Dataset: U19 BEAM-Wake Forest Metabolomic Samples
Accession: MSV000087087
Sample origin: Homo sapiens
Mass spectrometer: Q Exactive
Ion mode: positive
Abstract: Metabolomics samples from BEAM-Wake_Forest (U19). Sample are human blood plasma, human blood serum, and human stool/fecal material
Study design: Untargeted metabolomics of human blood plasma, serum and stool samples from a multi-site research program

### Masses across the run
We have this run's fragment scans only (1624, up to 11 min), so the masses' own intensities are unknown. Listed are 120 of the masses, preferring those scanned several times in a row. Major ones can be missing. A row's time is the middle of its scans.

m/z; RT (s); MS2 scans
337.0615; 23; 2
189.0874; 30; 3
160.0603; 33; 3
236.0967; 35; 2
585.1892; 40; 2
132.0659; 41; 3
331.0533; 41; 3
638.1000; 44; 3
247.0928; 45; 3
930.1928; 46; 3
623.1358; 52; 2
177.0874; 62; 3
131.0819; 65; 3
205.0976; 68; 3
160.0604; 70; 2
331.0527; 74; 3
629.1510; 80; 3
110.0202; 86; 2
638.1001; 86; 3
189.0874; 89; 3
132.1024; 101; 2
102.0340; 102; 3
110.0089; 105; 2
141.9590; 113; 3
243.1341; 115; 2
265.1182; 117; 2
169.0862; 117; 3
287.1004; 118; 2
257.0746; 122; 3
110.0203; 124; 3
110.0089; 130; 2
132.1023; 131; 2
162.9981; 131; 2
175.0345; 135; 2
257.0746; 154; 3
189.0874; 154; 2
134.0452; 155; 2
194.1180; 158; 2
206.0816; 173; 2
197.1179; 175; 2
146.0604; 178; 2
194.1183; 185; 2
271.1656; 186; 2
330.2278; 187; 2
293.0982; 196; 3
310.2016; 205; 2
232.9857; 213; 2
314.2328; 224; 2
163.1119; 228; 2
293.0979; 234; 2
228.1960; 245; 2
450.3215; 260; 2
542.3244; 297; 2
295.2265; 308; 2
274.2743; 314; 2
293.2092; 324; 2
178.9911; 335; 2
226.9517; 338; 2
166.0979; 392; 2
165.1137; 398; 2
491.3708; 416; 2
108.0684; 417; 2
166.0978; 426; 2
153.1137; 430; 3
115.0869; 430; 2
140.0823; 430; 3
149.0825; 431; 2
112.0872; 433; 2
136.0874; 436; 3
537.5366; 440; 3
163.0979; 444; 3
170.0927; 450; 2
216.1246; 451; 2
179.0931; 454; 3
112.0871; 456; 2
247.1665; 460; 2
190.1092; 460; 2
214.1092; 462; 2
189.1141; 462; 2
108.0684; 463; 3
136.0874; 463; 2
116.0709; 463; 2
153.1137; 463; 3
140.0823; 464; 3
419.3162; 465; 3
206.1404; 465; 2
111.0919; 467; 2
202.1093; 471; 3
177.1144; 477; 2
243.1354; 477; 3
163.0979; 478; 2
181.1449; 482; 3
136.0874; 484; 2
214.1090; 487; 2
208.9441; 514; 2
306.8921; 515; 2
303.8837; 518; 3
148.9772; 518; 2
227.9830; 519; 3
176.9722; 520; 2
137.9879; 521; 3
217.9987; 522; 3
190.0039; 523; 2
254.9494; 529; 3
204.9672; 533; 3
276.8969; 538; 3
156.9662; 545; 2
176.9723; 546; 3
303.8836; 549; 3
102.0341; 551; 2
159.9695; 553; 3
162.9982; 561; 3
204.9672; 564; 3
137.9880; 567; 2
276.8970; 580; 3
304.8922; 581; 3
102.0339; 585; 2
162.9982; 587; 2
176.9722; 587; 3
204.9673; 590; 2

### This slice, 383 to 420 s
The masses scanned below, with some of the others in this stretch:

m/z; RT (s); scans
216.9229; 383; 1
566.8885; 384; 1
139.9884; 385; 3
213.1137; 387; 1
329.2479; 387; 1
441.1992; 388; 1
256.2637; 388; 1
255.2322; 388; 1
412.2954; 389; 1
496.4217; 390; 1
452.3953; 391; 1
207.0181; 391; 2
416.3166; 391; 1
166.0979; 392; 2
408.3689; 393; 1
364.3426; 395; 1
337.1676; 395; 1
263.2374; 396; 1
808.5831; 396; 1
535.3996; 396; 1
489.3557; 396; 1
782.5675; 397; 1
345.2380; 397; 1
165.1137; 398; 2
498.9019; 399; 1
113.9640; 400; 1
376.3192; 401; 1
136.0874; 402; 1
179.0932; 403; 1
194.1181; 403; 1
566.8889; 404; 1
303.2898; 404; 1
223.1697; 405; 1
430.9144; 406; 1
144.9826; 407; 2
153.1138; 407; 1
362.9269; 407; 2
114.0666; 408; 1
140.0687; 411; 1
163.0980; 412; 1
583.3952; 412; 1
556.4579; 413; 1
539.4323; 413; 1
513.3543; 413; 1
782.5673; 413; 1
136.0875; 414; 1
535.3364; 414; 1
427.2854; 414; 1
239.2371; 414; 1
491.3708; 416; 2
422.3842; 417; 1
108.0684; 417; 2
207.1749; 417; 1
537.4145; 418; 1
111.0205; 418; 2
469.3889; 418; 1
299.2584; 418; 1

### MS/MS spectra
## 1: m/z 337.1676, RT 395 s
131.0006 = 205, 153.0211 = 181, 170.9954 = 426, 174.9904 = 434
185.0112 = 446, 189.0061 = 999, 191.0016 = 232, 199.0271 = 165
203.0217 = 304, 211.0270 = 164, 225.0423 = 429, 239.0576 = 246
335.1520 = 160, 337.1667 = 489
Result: Likely metal adduct ion. Estimated probability 0.88.

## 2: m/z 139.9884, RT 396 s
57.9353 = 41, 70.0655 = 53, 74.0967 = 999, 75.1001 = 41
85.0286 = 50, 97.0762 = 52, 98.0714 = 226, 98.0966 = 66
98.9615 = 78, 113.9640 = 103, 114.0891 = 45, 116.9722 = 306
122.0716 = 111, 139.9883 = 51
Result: Likely inorganic or metal-containing ion. A better scan would help confirm this. Estimated probability 0.78.

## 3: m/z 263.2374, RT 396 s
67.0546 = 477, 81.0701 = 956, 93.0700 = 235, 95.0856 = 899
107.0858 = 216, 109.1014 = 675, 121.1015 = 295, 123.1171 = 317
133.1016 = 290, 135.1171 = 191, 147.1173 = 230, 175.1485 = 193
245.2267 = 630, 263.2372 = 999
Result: Ion formula C18H31O+; adduct and structure open. Estimated probability 1.00. Likely class: Fatty Acyls.
Assigned peaks:
- 67.0546 C5H7+
- 81.0701 C6H9+
- 93.0700 C7H9+
- 95.0856 C7H11+
- 107.0858 C8H11+
- 109.1014 C8H13+
- 121.1015 C9H13+
- 123.1171 C9H15+
- 133.1016 C10H13+
- 135.1171 C10H15+
- 147.1173 C11H15+
- 175.1485 C13H19+ (C5H12O lost)
- 245.2267 C18H29+ (H2O lost)
- 263.2372 C18H31O+ (precursor)

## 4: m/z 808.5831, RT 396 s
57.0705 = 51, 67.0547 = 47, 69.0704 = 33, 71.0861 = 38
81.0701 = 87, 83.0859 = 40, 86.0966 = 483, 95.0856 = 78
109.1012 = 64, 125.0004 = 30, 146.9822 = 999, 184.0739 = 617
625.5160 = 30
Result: Best ion formula, uncertain: C44H84NNaO8P+. Estimated probability 0.52.
Assigned peaks:
- 57.0705 C4H9+
- 67.0547 C5H7+
- 81.0701 C6H9+
- 86.0966 C5H12N+
- 95.0856 C7H11+
- 109.1012 C8H13+
- 146.9822 C2H5NaO4P+

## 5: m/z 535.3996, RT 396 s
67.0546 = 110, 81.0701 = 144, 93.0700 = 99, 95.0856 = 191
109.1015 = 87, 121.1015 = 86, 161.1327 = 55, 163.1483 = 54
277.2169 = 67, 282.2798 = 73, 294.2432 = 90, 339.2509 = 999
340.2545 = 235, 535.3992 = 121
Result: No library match. No confident formula. Low-mass fragments fit 163.1483 C12H19+, 161.1327 C12H17+, 121.1015 C9H13+, 109.1015 C8H13+, 95.0856 C7H11+, 93.0700 C7H9+, 81.0701 C6H9+, 67.0546 C5H7+.

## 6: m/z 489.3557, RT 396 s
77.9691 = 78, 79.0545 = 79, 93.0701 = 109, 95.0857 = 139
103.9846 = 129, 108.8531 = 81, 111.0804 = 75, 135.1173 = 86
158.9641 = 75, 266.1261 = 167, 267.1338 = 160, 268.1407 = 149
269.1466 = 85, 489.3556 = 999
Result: Ion formula C28H50NaO5+; adduct and structure open. Another ion of the same compound would help confirm this.

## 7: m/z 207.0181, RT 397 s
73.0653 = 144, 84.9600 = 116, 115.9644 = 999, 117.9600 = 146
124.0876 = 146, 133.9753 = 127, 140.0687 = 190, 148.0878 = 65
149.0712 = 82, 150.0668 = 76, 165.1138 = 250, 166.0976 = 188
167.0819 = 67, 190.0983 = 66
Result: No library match. No confident formula.

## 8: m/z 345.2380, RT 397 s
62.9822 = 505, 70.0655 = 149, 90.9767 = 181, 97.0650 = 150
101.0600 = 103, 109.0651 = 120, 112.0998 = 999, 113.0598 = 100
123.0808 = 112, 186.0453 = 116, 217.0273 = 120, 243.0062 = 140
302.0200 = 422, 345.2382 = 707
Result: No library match. No confident formula. Low-mass fragments fit 123.0808 C8H11O+, 113.0598 C6H9O2+, 109.0651 C7H9O+, 101.0600 C5H9O2+, 97.0650 C6H9O+, 70.0655 C4H8N+.

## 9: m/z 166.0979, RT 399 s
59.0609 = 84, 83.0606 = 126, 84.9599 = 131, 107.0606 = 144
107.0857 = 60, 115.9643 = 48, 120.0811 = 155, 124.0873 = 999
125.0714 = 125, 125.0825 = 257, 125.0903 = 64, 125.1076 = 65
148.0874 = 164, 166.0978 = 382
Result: Ion C8H12N3O+, likely [M+H]+ of C8H11N3O; structure open. Estimated probability 0.86.
Assigned peaks:
- 59.0609 C2H7N2+
- 83.0606 C4H7N2+ (C4H5NO lost)
- 107.0606 C6H7N2+ (C2H5NO lost)
- 124.0873 C6H10N3+ (C2H2O lost)
- 125.0714 C6H9N2O+ (C2H3N lost)
- 148.0874 C8H10N3+ (H2O lost)
- 166.0978 C8H12N3O+ (precursor)
Structure candidates for C8H11N3O [M+H]+, most likely first:
- N-(2,5-dimethylpyrimidin-4-yl)acetamide, CC(=O)Nc1nc(C)ncc1C (in silico), p=9%
- CC(=O)Nc1cnc(C)nc1C (in silico), p=4%
- CC(=O)Nc1nc(C)cnc1C (in silico), p=4%
- not listed, p=83%

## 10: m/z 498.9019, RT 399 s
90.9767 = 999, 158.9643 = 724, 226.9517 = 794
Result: Likely salt cluster ion. Estimated probability 0.96.

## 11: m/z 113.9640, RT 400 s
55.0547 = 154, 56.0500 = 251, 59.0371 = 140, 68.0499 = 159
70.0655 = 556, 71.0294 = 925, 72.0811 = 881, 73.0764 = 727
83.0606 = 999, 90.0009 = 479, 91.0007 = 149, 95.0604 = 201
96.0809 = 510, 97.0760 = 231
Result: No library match. No confident formula.

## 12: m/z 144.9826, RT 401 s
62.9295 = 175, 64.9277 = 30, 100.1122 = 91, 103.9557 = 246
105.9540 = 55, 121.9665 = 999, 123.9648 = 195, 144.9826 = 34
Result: Likely inorganic or metal-containing ion. Estimated probability 0.80.

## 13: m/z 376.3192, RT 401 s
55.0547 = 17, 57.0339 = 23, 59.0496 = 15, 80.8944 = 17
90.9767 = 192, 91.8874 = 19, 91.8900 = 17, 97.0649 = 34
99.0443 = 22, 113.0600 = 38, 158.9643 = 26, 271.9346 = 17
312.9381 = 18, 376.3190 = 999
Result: Ion formula C22H43NNaO2+; adduct and structure open. Another ion of the same compound would help confirm this.

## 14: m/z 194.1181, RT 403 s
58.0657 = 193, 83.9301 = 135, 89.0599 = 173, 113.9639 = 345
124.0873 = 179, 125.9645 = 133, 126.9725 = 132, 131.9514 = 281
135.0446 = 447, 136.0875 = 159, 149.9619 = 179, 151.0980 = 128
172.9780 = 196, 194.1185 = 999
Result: Best ion formula, uncertain: C11H16NO2+. A better scan would help confirm this.

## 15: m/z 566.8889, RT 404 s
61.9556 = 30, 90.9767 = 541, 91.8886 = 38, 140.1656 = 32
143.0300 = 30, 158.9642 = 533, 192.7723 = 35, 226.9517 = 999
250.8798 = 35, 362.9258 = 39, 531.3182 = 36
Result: Likely salt cluster ion. Estimated probability 0.80.

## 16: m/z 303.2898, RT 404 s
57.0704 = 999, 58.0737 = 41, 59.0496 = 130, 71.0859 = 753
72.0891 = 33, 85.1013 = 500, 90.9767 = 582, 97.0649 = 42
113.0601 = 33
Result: Tentatively 1-(1-dodecoxypropan-2-yloxy)propan-2-ol, CCCCCCCCCCCCOCC(C)OCC(C)O or a related isomer (C18H38O3, [M+H]+). Estimated probability 0.54. Likely class: Organooxygen compounds.
Assigned peaks:
- 57.0704 C4H9+
- 59.0496 C3H7O+
- 71.0859 C5H11+
- 85.1013 C6H13+
- 97.0649 C6H9O+

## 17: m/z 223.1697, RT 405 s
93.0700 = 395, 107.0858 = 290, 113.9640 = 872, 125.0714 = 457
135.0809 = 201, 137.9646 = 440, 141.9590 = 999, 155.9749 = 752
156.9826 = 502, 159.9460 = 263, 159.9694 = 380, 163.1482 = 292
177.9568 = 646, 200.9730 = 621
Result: Best ion formula, uncertain: C14H23O2+. Some main peaks are unassigned, so the spectrum may be mixed.

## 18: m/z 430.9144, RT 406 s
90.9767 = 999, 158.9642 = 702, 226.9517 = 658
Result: Likely salt cluster ion. Estimated probability 0.84.

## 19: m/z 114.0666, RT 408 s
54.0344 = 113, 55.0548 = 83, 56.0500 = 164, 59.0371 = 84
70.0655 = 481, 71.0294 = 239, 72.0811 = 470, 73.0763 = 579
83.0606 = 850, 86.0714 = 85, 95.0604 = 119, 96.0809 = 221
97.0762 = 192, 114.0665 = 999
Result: Best ion formula, uncertain: C4H8N3O+. The call may need more than this one scan.

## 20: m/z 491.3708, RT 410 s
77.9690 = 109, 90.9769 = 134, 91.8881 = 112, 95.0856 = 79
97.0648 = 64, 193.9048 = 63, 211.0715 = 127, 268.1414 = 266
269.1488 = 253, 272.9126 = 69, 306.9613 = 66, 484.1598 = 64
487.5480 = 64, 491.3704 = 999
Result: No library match. No confident formula. Low-mass fragments fit 97.0648 C6H9O+, 95.0856 C7H11+.

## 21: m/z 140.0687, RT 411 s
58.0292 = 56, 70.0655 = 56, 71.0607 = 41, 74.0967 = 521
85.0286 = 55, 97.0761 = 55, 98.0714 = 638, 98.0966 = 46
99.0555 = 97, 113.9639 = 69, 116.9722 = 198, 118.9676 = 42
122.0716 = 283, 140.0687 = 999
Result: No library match. No confident formula. Low-mass fragments fit 99.0555 C4H7N2O+, 98.0714 C4H8N3+, 71.0607 C3H7N2+, 70.0655 C4H8N+, 58.0292 C2H4NO+.

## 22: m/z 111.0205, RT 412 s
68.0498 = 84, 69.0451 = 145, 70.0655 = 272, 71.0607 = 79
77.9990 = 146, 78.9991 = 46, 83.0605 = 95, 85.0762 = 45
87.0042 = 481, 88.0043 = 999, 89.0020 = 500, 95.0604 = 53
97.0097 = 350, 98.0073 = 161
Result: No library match. No confident formula.

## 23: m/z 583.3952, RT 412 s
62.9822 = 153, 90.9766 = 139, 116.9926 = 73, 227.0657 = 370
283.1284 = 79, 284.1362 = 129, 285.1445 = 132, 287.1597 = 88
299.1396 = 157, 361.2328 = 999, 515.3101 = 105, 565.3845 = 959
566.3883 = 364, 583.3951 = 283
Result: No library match. No confident formula. Losses from the precursor: H2O to 565.3845.

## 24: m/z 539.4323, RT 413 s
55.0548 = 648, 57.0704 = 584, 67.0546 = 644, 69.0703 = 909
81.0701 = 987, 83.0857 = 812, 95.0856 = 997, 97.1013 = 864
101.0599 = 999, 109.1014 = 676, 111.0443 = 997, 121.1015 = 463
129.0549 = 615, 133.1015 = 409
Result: Best ion formula, uncertain: C32H59O6+. Another ion of the same compound would help confirm this. Estimated probability 0.65.
Assigned peaks:
- 55.0548 C4H7+
- 57.0704 C4H9+
- 67.0546 C5H7+
- 69.0703 C5H9+
- 81.0701 C6H9+
- 83.0857 C6H11+
- 95.0856 C7H11+
- 97.1013 C7H13+
- 101.0599 C5H9O2+
- 109.1014 C8H13+
- 111.0443 C6H7O2+
- 121.1015 C9H13+
- 129.0549 C6H9O3+
- 133.1015 C10H13+

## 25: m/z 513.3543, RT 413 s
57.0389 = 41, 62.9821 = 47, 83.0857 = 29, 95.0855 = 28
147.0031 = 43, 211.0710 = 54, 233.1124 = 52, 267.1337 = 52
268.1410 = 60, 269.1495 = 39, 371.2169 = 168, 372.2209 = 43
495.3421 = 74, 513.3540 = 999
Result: Best ion formula, uncertain: C27H49N2O7+. A better scan would help confirm this.

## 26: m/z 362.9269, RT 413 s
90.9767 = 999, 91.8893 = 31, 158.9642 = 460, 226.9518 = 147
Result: Likely salt cluster ion. Estimated probability 0.94.

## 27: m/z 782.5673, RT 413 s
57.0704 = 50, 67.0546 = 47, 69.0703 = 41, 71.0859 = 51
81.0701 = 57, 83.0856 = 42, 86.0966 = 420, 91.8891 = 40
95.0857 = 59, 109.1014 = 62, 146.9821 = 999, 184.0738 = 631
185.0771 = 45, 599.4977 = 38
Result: Ion C42H82NNaO8P+, likely [M+Na]+ of C42H82NO8P; structure open. Estimated probability 0.74. Likely class: Glycerophospholipids.
Assigned peaks:
- 57.0704 C4H9+
- 67.0546 C5H7+
- 69.0703 C5H9+
- 71.0859 C5H11+
- 81.0701 C6H9+
- 83.0856 C6H11+
- 86.0966 C5H12N+
- 95.0857 C7H11+
- 109.1014 C8H13+
- 146.9821 C2H5NaO4P+

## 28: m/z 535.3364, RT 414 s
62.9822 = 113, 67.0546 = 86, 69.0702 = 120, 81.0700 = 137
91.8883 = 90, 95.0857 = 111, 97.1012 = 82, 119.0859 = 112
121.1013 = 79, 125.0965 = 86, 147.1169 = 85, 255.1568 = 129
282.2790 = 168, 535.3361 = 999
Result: Best ion formula, uncertain: C27H48N2NaO7+. Another ion of the same compound would help confirm this. Estimated probability 0.65.
Assigned peaks:
- 67.0546 C5H7+
- 69.0702 C5H9+
- 81.0700 C6H9+
- 95.0857 C7H11+
- 97.1012 C7H13+
- 119.0859 C9H11+
- 121.1013 C9H13+
- 125.0965 C8H13O+
- 147.1169 C11H15+
- 255.1568 C12H24NaO4+
- 282.2790 C18H36NO+
- 535.3361 C27H48N2NaO7+ (precursor)

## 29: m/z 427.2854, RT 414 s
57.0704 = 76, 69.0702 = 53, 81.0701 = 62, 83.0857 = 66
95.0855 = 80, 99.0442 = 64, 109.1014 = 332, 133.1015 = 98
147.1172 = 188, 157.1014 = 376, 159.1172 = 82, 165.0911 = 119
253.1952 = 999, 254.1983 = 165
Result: Ion C27H39O4+, likely [M+H]+ of C27H38O4; structure open. Estimated probability 0.77. Likely class: Steroids and steroid derivatives.
Assigned peaks:
- 57.0704 C4H9+
- 69.0702 C5H9+
- 81.0701 C6H9+
- 83.0857 C6H11+
- 95.0855 C7H11+
- 99.0442 C5H7O2+
- 109.1014 C8H13+
- 133.1015 C10H13+
- 147.1172 C11H15+
- 157.1014 C12H13+
- 159.1172 C12H15+
- 165.0911 C10H13O2+
- 253.1952 C19H25+

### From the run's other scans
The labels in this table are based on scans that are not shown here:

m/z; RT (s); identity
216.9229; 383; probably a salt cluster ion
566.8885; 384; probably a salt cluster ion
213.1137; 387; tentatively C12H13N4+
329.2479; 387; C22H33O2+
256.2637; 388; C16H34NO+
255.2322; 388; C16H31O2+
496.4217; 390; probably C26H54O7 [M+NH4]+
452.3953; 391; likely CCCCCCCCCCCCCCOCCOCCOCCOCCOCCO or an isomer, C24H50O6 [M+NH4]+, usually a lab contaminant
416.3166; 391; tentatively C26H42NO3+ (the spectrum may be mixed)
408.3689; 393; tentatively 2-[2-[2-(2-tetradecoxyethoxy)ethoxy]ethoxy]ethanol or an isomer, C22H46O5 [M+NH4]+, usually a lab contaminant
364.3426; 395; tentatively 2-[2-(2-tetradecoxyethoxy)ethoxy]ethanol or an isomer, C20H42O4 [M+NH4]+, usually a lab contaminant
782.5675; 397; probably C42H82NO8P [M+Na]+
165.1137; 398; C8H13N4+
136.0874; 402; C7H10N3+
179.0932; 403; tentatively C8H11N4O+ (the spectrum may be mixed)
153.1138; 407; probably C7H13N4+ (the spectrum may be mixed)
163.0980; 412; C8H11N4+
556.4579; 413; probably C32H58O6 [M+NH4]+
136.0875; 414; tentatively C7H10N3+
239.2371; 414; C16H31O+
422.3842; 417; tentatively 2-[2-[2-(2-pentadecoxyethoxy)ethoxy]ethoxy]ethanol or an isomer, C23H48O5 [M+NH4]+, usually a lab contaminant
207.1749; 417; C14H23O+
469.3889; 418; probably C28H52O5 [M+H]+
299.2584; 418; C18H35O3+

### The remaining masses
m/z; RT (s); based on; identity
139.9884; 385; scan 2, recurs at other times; probably an inorganic or metal-containing ion (perhaps background, or a peak's tail)
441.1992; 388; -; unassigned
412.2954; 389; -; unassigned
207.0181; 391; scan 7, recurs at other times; unassigned (perhaps background, or a peak's tail)
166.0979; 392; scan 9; probably C8H11N3O [M+H]+
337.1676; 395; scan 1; probably a metal adduct ion
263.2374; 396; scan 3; C18H31O+
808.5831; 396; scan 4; tentatively C44H84NNaO8P+
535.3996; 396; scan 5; unassigned
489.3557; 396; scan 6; probably C28H50NaO5+
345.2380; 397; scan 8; unassigned
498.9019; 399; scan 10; probably a salt cluster ion
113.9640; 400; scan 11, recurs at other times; unassigned (perhaps background, or a peak's tail)
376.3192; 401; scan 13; probably C22H43NNaO2+
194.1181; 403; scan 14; tentatively C11H16NO2+
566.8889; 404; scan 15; probably a salt cluster ion
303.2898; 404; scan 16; tentatively 1-(1-dodecoxypropan-2-yloxy)propan-2-ol or an isomer, C18H38O3 [M+H]+, usually a lab contaminant
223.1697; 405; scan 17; tentatively C14H23O2+ (the spectrum may be mixed)
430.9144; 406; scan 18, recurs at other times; probably a salt cluster ion (perhaps background, or a peak's tail)
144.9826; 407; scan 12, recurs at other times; probably an inorganic or metal-containing ion (perhaps background, or a peak's tail)
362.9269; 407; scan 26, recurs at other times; probably a salt cluster ion (perhaps background, or a peak's tail)
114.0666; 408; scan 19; tentatively C4H8N3O+
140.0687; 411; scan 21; unassigned
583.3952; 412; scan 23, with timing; probably [M+2Na-H]+ of the molecule that gives 556.4579 (C32H58O6)
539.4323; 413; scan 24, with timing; probably [M+H]+ of the molecule that gives 556.4579 (C32H58O6)
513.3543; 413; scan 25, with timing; tentatively C27H49N2O7+, though it may just be [M+2Na-H]+ of the molecule that gives 469.3889 (C28H52O5)
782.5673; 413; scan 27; probably C42H82NO8P [M+Na]+
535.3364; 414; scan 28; tentatively C27H48N2NaO7+
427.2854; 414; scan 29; probably C27H38O4 [M+H]+
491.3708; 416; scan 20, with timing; probably [M+Na]+ of the molecule that gives 469.3889 (C28H52O5)
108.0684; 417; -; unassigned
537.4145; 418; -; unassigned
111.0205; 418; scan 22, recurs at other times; unassigned (perhaps background, or a peak's tail)

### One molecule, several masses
- At 413 s, 3 masses probably come from one molecule, C32H58O6: 556.4579 [M+NH4]+, 539.4323 [M+H]+ and 583.3952 [M+2Na-H]+.
- At 418 s, 2 masses probably come from one molecule, C28H52O5: 469.3889 [M+H]+ and 491.3708 [M+Na]+.